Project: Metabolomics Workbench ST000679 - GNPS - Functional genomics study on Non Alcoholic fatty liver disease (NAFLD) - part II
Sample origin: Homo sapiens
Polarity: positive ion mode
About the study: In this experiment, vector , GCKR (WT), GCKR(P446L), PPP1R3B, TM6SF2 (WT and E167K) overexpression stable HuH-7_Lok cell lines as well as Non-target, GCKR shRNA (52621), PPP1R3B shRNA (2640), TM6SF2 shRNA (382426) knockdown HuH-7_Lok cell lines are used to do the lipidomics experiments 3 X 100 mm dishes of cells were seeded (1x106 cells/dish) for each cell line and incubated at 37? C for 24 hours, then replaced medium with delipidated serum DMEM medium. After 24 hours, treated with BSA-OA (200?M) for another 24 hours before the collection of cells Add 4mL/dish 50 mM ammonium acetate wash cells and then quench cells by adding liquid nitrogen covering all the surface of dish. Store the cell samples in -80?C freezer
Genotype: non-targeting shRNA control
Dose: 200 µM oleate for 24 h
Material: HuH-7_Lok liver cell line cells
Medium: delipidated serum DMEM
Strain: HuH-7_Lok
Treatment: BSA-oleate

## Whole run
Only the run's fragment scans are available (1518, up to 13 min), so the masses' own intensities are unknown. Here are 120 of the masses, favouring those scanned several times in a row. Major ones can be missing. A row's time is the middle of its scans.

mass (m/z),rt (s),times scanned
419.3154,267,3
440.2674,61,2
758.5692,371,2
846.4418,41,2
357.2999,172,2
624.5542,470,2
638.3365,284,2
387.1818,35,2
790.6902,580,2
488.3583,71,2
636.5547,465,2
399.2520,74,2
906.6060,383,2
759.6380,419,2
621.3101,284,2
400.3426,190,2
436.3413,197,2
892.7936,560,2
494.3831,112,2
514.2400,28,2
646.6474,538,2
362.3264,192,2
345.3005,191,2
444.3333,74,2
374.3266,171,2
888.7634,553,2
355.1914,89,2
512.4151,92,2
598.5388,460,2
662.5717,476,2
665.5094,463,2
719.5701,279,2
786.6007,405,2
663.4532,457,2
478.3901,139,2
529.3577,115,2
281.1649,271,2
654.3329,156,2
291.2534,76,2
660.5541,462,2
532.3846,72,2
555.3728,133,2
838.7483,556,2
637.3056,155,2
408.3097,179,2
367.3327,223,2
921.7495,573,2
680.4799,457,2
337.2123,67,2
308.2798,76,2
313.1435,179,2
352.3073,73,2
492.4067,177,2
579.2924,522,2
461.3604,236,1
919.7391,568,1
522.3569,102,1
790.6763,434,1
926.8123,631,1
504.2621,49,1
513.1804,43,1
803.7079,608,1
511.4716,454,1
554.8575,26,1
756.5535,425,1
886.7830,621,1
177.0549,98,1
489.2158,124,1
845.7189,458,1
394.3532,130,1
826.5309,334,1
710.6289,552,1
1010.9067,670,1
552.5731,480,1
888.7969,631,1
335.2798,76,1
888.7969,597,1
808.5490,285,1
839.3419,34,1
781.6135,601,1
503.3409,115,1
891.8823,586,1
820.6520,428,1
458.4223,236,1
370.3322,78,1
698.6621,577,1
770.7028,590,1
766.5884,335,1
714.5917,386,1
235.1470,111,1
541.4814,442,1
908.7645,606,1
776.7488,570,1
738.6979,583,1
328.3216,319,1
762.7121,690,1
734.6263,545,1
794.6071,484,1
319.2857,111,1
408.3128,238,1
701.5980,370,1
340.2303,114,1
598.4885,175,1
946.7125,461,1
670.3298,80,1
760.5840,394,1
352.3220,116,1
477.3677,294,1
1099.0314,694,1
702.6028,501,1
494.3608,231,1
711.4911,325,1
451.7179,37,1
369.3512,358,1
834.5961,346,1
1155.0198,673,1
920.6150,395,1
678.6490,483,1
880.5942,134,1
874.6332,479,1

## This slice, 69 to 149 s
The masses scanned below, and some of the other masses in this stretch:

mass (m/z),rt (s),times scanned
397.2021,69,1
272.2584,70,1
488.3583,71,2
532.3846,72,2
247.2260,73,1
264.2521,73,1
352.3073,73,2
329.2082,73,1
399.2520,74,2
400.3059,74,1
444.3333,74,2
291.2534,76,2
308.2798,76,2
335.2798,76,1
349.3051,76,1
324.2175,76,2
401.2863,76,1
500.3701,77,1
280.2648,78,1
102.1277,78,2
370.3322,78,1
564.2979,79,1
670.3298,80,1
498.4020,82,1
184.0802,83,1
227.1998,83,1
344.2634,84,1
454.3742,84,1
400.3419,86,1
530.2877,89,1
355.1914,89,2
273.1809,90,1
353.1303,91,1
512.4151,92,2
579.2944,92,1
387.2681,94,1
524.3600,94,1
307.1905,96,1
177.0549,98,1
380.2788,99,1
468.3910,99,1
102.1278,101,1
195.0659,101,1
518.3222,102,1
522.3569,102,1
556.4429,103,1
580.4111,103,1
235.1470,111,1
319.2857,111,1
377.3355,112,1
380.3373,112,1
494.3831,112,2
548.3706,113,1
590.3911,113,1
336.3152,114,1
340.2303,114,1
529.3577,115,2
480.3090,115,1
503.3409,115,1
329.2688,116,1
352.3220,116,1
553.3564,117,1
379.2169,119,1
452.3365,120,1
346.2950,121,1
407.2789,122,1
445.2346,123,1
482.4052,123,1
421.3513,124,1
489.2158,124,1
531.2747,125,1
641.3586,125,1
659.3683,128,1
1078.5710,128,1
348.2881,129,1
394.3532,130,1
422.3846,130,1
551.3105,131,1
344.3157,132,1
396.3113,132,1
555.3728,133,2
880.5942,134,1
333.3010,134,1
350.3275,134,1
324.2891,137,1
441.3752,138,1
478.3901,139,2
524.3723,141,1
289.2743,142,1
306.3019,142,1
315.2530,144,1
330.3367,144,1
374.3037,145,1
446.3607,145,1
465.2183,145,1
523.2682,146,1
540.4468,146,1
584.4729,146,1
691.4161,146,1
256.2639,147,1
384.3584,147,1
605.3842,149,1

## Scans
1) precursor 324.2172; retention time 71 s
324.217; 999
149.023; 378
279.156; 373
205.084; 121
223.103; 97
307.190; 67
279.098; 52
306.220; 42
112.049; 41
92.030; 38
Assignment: Best ion formula, uncertain: C18H30NO4+. This scan alone may not settle the call.

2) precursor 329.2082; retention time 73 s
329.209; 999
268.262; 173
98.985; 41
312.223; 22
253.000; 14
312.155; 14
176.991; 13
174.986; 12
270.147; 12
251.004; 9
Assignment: Best ion formula, uncertain: C16H34KO4+. This ion alone may not settle the call.

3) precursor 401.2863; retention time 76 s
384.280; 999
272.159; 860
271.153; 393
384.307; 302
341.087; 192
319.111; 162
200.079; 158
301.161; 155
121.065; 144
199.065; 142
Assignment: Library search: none. Formula: undetermined.

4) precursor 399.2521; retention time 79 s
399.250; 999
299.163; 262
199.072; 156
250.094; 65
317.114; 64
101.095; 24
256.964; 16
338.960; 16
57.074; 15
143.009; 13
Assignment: Likely Tri(butoxyethyl)phosphate, CCCCOCCOP(=O)(OCCOCCCC)OCCOCCCC (C18H39O7P, [M+H]+). This scan alone may not settle the call.
Ranked candidates for C18H39O7P [M+H]+:
- Tri(butoxyethyl)phosphate, CCCCOCCOP(=O)(OCCOCCCC)OCCOCCCC, p=0.73
- none of these, p=0.27

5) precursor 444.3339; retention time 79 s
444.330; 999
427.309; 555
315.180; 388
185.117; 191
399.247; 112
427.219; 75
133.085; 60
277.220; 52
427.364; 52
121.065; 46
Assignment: Best ion formula, uncertain: C24H46NO6+. This scan alone may not settle the call.
Ranked candidates for C24H42O6 [M+NH4]+:
- CC(C)(C)CC(C)(C)c1ccc(OCCOCCOCCOCCOCCO)cc1, p=0.48
- none of these, p=0.52

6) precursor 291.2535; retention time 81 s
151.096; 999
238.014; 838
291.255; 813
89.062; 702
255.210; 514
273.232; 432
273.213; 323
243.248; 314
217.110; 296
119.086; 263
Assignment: Best ion formula, uncertain: C16H35O4+. This scan alone may not settle the call.

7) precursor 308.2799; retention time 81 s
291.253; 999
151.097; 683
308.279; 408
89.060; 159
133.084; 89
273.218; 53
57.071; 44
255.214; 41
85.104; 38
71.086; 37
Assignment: Assigned product ions: 291.253 C16H35O4+, 151.097 C6H15O4+, 57.071 C4H9+. Best ion formula, uncertain: C16H38NO4+.
Ranked candidates for C16H34O4 [M+NH4]+:
- 2-[2-(2-decoxyethoxy)ethoxy]ethanol, CCCCCCCCCCOCCOCCOCCO, p=0.20
- 2-[2-[2-(3-methylnonoxy)ethoxy]ethoxy]ethanol, CCCCCCC(C)CCOCCOCCOCCO, p=0.04
- 2-[2-[2-(8-methylnonoxy)ethoxy]ethoxy]ethanol, CC(C)CCCCCCCOCCOCCOCCO, p=0.04
- 2-[2-[2-(2-methylnonoxy)ethoxy]ethoxy]ethanol, CCCCCCCC(C)COCCOCCOCCO, p=0.03
- none of these, p=0.69

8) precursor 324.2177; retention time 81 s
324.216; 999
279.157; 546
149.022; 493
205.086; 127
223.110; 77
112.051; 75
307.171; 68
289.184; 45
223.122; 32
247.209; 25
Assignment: The ion is C18H30NO4+. This scan alone may not settle the call.

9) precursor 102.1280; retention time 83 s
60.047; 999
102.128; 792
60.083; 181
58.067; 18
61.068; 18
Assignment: Best ion formula, uncertain: C6H16N+.

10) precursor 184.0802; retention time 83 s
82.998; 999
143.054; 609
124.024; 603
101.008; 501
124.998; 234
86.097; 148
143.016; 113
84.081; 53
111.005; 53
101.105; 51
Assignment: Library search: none. Formula: undetermined. By mass alone: 86.097 C5H12N+, 84.081 C5H10N+.

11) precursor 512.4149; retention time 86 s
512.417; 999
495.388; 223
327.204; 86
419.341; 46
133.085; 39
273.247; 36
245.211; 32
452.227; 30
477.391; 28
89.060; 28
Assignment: Best ion formula, uncertain: C26H58NO8+. This scan alone may not settle the call.
Ranked candidates for C26H54O8 [M+NH4]+:
- Dodecylheptaglycol, CCCCCCCCCCCCOCCOCCOCCOCCOCCOCCOCCO, p=0.25
- none of these, p=0.75

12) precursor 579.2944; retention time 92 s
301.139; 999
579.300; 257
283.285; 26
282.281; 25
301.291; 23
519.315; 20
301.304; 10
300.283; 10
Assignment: Best ion formula, uncertain: C32H44NaO8+. This scan alone may not settle the call.

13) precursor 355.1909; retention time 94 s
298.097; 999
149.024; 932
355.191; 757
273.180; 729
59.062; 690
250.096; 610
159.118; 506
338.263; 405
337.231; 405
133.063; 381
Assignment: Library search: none. Formula: undetermined.

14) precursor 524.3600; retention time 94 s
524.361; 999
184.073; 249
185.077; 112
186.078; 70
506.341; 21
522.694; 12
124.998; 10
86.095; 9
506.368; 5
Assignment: Best ion formula, uncertain: C26H53NO7P+. The selected precursor is its M+2 isotope peak.

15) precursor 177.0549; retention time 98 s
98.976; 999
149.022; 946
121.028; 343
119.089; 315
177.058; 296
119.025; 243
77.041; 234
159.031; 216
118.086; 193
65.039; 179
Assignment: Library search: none. Formula: undetermined. By mass alone: 65.039 C5H5+.

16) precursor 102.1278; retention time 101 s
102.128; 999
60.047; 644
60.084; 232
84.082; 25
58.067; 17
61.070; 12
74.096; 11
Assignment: Best ion formula, uncertain: C6H16N+.

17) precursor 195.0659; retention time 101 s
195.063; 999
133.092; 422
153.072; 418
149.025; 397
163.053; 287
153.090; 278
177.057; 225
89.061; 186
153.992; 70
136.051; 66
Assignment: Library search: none. Formula: undetermined. Mass differences fit C2H6O to 149.025. By mass alone: 89.061 C4H9O2+. Often a marker: 89.061 (polyethylene glycol unit); isomers are possible.

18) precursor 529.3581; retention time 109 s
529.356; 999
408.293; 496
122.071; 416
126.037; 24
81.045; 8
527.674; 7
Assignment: Fragments: 126.037 C6H8NS+, 122.071 C6H8N3+. C30H49N4O2S+; most likely C30H49N4O2S as [M]+. No structure assigned. Class: Diazines.
Ranked candidates for C30H49N4O2S [M]+:
- CCCCCCCCC=CCCCCCCCC(=O)OCCc1sc[n+](Cc2cnc(C)nc2N)c1C (in silico), p=0.14
- none of these, p=0.86

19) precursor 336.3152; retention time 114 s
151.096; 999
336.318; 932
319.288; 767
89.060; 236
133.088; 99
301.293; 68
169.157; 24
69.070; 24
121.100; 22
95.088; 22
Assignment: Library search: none. Formula: undetermined. Mass differences fit NH3 to 319.288. By mass alone: 89.060 C4H9O2+. Often a marker: 89.060 (polyethylene glycol unit); isomers are possible.

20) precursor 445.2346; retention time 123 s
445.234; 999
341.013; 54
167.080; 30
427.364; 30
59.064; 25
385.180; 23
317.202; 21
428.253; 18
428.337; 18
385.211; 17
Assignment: The ion is C24H38KO5+. This ion alone may not settle the call.

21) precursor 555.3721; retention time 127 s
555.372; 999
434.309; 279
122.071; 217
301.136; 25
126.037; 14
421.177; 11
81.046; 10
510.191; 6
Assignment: Assigned product ions: 434.309 C26H44NO2S+, 122.071 C6H8N3+. Best ion formula, uncertain: C32H51N4O2S+.
Ranked candidates for C32H51N4O2S [M]+:
- CCCCCC=CCC=CCCCCCCCCCC(=O)OCCc1sc[n+](Cc2cnc(C)nc2N)c1C (in silico), p=0.11
- CCCCCC=CCC=CCCCCCCCCCC(=O)Nc1nc(C)ncc1C[n+]1csc(CCO)c1C (in silico), p=0.04
- none of these, p=0.85

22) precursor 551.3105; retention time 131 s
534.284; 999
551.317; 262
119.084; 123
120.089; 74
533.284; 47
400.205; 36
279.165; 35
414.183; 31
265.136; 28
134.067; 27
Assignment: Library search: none. Formula: undetermined. Mass differences fit NH3 to 534.284.

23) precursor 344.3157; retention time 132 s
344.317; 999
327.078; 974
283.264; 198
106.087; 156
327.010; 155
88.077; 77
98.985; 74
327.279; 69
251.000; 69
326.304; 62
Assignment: Fragments: 283.264 C18H35O2+, 106.087 C4H12NO2+, 88.077 C4H10NO+. The ion is C20H42NO3+.

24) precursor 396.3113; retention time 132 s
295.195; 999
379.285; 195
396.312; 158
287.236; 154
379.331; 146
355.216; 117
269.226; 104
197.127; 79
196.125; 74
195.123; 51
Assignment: Fragment formulas: 379.285 C23H39O4+, 287.236 C20H31O+, 269.226 C20H29+. The ion is C23H42NO4+. Much of the strong signal is not assigned to this ion.

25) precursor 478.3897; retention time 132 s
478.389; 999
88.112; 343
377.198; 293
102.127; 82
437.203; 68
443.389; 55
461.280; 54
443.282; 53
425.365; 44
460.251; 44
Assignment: Fragment formulas: 102.127 C6H16N+, 88.112 C5H14N+. Best ion formula, uncertain: C29H52NO4+.

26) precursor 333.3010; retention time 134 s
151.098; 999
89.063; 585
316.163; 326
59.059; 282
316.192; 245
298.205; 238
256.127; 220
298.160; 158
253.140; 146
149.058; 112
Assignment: The ion is C19H41O4+. This scan alone may not settle the call.

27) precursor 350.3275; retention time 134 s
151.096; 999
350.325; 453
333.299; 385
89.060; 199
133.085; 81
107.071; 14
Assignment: Assigned ions: 333.299 C19H41O4+, 151.096 C6H15O4+. [M+NH4]+ of C19H40O4; a weak lead is 2-[2-(2-tridecoxyethoxy)ethoxy]ethanol, CCCCCCCCCCCCCOCCOCCOCCO or something close to it.

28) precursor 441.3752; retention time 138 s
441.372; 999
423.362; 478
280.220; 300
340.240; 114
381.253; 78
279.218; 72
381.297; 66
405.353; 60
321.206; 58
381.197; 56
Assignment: Fragments: 423.362 C30H47O+, 405.353 C30H45+. Best ion formula, uncertain: C30H49O2+.

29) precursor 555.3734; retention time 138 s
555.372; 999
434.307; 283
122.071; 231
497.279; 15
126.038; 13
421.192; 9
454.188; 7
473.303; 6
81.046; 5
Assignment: Assigned product ions: 126.038 C6H8NS+, 122.071 C6H8N3+. Best ion formula, uncertain: C32H51N4O2S+.
Ranked candidates for C32H51N4O2S [M]+:
- CCCCCC=CCC=CCCCCCCCCCC(=O)OCCc1sc[n+](Cc2cnc(C)nc2N)c1C (in silico), p=0.11
- CCCCCC=CCC=CCCCCCCCCCC(=O)Nc1nc(C)ncc1C[n+]1csc(CCO)c1C (in silico), p=0.04
- none of these, p=0.85

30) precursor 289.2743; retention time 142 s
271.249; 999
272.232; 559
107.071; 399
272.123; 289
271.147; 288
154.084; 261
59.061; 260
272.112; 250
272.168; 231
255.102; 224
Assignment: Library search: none. Formula: undetermined. By mass alone: 59.061 C2H7N2+.

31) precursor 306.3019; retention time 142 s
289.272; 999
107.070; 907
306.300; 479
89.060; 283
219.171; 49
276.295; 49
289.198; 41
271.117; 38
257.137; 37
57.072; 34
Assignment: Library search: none. Formula: undetermined. By mass alone: 107.070 C4H11O3+, 89.060 C4H9O2+. Often a marker: 89.060 (polyethylene glycol unit); isomers are possible.

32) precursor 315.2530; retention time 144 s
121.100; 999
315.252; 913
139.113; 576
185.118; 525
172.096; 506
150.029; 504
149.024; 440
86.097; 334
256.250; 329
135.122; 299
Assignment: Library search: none. Formula: undetermined. By mass alone: 86.097 C5H12N+. Often a marker: 86.097 (leucine or isoleucine immonium); isomers are possible.

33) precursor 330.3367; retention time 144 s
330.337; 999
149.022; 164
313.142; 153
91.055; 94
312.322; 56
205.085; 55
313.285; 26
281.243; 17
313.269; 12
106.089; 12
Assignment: Best ion formula, uncertain: C20H44NO2+.

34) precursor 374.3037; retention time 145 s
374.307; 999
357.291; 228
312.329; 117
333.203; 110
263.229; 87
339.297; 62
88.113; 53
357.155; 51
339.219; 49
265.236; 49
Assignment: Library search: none. Formula: undetermined. By mass alone: 88.113 C5H14N+.

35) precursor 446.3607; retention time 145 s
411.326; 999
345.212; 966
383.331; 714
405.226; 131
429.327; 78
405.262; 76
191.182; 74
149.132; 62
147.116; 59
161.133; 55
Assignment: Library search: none. Formula: undetermined. Mass differences fit H2O + NH3 to 411.326. By mass alone: 161.133 C12H17+, 149.132 C11H17+.

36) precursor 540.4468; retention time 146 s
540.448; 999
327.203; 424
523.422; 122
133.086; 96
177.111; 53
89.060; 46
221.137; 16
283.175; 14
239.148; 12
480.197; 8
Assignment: Fragments: 523.422 C28H59O8+, 327.203 C14H31O8+. C28H62NO8+; most likely C28H58O8 as [M+NH4]+. No structure assigned.
Ranked candidates for C28H58O8 [M+NH4]+:
- CCCCCCCCCCCCCCOCCOCCOCCOCCOCCOCCOCCO, p=0.26
- CCCCCCCCCCCCC(C)OCCOCCOCCOCCOCCOCCOCCO (in silico), p=0.06
- none of these, p=0.68

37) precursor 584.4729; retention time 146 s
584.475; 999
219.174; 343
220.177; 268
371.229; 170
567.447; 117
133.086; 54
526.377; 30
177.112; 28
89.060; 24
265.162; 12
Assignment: Assigned product ions: 567.447 C30H63O9+, 371.229 C16H35O9+, 219.174 C15H23O+, 133.086 C6H13O3+. Likely CCCCCCCCCCCCCCOCCOCCOCCOCCOCCOCCOCCOCCO or a close isomer (C30H62O9, [M+NH4]+).

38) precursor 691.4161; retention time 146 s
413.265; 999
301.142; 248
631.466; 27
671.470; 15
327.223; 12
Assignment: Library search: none. Tentative formulas, best first: C35H64O11P+, score 0.10.

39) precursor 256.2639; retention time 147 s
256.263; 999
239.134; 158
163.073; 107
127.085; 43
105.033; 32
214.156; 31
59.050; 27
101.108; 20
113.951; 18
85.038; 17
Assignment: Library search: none. Formula: undetermined. By mass alone: 59.050 C3H7O+.

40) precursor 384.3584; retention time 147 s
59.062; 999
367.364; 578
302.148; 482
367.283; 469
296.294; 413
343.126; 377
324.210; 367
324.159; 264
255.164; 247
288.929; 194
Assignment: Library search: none. Formula: undetermined.

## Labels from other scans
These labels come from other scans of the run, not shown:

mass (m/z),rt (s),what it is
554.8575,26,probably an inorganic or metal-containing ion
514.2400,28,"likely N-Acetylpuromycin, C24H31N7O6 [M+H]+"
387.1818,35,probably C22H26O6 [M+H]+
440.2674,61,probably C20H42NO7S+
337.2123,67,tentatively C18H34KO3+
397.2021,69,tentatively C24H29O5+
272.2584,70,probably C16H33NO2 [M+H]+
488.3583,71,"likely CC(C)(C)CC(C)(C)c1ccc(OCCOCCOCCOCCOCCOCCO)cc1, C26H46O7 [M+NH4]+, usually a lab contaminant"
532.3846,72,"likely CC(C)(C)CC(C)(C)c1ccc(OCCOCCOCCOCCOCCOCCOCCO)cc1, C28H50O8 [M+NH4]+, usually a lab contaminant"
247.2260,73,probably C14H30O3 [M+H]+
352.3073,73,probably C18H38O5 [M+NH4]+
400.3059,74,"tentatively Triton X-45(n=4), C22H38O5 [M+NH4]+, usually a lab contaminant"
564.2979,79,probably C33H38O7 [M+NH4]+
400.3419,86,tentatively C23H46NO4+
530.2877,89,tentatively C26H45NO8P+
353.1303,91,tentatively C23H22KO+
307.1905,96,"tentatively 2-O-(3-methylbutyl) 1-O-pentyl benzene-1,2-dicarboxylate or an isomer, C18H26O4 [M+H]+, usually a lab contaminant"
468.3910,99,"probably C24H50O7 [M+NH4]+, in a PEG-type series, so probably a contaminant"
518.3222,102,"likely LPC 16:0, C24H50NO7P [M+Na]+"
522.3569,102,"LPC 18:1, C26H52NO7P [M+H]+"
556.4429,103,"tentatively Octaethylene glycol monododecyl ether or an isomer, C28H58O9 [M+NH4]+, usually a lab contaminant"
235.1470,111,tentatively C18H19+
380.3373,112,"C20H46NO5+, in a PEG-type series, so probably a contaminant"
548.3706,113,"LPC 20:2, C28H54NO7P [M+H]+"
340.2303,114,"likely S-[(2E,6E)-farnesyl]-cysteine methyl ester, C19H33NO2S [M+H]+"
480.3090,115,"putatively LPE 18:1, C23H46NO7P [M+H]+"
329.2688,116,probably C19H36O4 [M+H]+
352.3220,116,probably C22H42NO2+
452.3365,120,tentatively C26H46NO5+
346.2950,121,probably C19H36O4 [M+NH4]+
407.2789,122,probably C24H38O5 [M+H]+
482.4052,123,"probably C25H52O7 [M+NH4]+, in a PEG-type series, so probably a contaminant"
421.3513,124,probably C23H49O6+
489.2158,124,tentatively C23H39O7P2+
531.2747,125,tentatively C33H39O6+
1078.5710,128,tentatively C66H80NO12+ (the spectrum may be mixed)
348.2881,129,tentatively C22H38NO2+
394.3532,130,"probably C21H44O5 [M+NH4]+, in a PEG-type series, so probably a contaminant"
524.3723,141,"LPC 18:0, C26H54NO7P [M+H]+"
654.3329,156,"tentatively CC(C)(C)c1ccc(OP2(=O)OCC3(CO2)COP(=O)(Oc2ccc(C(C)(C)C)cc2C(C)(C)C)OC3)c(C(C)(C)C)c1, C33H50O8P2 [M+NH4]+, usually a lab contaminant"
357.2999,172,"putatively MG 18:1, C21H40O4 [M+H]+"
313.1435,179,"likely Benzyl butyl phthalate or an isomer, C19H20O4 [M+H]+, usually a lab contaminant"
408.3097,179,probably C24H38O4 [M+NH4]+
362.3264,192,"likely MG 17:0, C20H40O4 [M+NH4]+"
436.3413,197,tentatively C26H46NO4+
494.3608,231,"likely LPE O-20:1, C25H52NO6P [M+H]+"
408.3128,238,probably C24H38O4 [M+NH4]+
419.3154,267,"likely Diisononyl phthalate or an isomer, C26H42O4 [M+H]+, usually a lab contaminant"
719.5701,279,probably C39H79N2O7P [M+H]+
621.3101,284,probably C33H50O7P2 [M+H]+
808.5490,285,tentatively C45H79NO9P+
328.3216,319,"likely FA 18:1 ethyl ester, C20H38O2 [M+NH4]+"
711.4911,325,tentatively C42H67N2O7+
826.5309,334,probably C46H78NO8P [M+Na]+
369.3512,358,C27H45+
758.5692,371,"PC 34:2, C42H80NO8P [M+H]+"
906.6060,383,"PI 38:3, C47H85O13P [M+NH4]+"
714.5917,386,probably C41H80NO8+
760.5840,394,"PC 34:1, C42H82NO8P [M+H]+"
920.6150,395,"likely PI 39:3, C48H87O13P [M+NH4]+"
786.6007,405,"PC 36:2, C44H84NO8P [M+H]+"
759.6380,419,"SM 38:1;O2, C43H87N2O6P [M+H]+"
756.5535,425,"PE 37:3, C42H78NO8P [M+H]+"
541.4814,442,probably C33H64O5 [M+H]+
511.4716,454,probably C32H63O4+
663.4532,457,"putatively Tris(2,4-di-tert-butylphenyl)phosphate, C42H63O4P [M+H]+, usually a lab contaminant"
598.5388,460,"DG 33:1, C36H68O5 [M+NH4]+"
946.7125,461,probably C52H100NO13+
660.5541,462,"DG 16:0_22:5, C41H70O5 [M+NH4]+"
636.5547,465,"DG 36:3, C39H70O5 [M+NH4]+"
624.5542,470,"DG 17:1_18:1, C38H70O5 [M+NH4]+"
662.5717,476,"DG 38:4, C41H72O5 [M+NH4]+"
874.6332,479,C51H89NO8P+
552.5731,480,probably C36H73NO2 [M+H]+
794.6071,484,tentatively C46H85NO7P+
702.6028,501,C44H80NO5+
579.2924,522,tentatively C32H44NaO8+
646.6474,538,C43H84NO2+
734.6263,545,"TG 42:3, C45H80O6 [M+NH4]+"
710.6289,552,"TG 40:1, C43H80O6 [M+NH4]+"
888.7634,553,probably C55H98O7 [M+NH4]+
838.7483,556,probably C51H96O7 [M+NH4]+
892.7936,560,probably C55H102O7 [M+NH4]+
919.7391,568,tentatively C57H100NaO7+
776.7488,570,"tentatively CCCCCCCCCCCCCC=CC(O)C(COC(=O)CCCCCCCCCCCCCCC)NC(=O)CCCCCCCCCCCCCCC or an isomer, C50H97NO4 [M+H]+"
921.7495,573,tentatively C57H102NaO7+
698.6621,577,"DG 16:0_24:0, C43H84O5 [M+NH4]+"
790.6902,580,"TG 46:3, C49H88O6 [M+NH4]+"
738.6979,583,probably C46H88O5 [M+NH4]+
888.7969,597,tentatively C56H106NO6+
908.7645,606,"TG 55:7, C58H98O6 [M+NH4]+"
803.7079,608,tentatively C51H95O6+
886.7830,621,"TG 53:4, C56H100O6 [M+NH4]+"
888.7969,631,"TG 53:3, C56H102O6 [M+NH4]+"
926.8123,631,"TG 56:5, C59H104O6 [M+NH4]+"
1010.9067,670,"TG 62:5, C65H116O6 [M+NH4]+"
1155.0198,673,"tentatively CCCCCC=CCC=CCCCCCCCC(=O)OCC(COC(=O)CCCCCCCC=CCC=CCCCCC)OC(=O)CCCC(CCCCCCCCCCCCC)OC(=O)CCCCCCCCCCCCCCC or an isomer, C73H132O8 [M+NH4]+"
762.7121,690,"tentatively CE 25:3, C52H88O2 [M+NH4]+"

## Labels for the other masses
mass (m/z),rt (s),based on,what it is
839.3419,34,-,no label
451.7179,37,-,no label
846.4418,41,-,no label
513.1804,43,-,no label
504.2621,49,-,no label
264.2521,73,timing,probably [M+NH4]+ of the molecule that gives 247.2260 (C14H30O3)
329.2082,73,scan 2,tentatively C16H34KO4+
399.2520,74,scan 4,"likely Tri(butoxyethyl)phosphate, C18H39O7P [M+H]+, usually a lab contaminant"
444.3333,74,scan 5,"tentatively C24H46NO6+, in a PEG-type series, so probably a contaminant"
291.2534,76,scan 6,tentatively C16H35O4+
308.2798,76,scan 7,tentatively C16H38NO4+
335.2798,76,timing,probably [M+H]+ of the molecule that gives 352.3073 (C18H38O5)
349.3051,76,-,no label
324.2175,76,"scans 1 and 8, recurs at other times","tentatively C18H30NO4+ (perhaps background, or a peak's tail)"
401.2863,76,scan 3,no label
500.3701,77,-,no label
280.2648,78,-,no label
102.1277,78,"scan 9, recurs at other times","tentatively C6H16N+ (perhaps background, or a peak's tail)"
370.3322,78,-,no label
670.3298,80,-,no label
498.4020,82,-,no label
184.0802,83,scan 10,no label
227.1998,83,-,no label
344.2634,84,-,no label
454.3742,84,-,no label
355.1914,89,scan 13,no label
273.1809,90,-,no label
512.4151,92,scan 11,"tentatively C26H58NO8+, in a PEG-type series, so probably a contaminant"
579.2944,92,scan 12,tentatively C32H44NaO8+
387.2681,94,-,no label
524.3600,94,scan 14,perhaps an isotope peak of C26H53NO7P+
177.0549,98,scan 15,no label
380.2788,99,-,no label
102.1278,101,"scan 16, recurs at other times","tentatively C6H16N+ (perhaps background, or a peak's tail)"
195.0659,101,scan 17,no label
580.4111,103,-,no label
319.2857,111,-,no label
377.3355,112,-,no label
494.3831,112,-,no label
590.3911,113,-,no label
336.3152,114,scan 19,no label
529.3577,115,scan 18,probably C30H49N4O2S [M]+
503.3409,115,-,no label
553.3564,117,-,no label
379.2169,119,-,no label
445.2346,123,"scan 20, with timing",probably [M+K]+ of the molecule that gives 407.2789 (C24H38O5)
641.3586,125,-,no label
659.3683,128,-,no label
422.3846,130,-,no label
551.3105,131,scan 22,no label
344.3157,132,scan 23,probably C20H42NO3+
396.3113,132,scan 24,probably C23H42NO4+ (the spectrum may be mixed)
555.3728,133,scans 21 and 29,tentatively C32H51N4O2S+
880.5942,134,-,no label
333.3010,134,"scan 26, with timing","probably [M+H]+ of the molecule that gives 350.3275 (tentatively 2-[2-(2-tridecoxyethoxy)ethoxy]ethanol or an isomer), usually a lab contaminant"
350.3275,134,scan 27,"tentatively 2-[2-(2-tridecoxyethoxy)ethoxy]ethanol or an isomer, C19H40O4 [M+NH4]+, usually a lab contaminant"
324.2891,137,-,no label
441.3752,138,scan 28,tentatively C30H49O2+
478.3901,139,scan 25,tentatively C29H52NO4+
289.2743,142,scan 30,no label
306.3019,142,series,"likely a PEG-type polymer or detergent, one of a series 44.026 Da apart in neutral mass"
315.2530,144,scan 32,no label
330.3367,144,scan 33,tentatively C20H44NO2+
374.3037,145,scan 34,no label
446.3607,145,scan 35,no label
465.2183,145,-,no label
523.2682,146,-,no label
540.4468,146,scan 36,"probably C28H58O8 [M+NH4]+, in a PEG-type series, so probably a contaminant"
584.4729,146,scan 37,"likely CCCCCCCCCCCCCCOCCOCCOCCOCCOCCOCCOCCOCCO or an isomer, C30H62O9 [M+NH4]+, usually a lab contaminant"
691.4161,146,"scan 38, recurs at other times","no label (perhaps background, or a peak's tail)"
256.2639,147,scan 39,no label
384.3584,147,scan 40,no label
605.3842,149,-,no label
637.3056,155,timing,"probably [M+H]+ of the molecule that gives 654.3329 (C33H50O8P2), usually a lab contaminant"
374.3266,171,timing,probably [M+NH4]+ of the molecule that gives 357.2999 (putatively MG 18:1)
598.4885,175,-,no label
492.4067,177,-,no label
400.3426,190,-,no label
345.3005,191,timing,probably [M+H]+ of the molecule that gives 362.3264 (likely MG 17:0)
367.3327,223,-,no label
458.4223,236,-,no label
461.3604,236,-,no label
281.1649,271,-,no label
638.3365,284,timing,probably [M+NH4]+ of the molecule that gives 621.3101 (C33H50O7P2)
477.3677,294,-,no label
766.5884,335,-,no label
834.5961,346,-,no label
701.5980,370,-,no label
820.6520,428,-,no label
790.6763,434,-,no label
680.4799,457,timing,"probably [M+NH4]+ of the molecule that gives 663.4532 (putatively Tris(2,4-di-tert-butylphenyl)phosphate), usually a lab contaminant"
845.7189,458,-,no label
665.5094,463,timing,probably [M+Na]+ of the molecule that gives 660.5541 (DG 16:0_22:5)
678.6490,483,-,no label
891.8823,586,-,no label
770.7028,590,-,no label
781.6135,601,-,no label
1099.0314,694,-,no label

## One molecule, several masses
- At 73 s, 2 masses probably come from one molecule, C14H30O3: 247.2260 [M+H]+ and 264.2521 [M+NH4]+.
- At 73 s, 2 masses probably come from one molecule, C18H38O5: 352.3073 [M+NH4]+ and 335.2798 [M+H]+.
- At 122 s, 2 masses probably come from one molecule, C24H38O5: 407.2789 [M+H]+ and 445.2346 [M+K]+.
- At 134 s, 2 masses probably come from one molecule, tentatively 2-[2-(2-tridecoxyethoxy)ethoxy]ethanol or an isomer (C19H40O4), usually a lab contaminant: 350.3275 [M+NH4]+ and 333.3010 [M+H]+.
- At 156 s, 2 masses probably come from one molecule, tentatively CC(C)(C)c1ccc(OP2(=O)OCC3(CO2)COP(=O)(Oc2ccc(C(C)(C)C)cc2C(C)(C)C)OC3)c(C(C)(C)C)c1 (C33H50O8P2), usually a lab contaminant: 654.3329 [M+NH4]+ and 637.3056 [M+H]+.
- At 172 s, 2 masses probably come from one molecule, putatively MG 18:1 (C21H40O4): 357.2999 [M+H]+ and 374.3266 [M+NH4]+.
- At 192 s, 2 masses probably come from one molecule, likely MG 17:0 (C20H40O4): 362.3264 [M+NH4]+ and 345.3005 [M+H]+.
- At 284 s, 2 masses probably come from one molecule, C33H50O7P2: 621.3101 [M+H]+ and 638.3365 [M+NH4]+.
- At 457 s, 2 masses probably come from one molecule, putatively Tris(2,4-di-tert-butylphenyl)phosphate (C42H63O4P), usually a lab contaminant: 663.4532 [M+H]+ and 680.4799 [M+NH4]+.
- At 462 s, 2 masses probably come from one molecule, DG 16:0_22:5 (C41H70O5): 660.5541 [M+NH4]+ and 665.5094 [M+Na]+.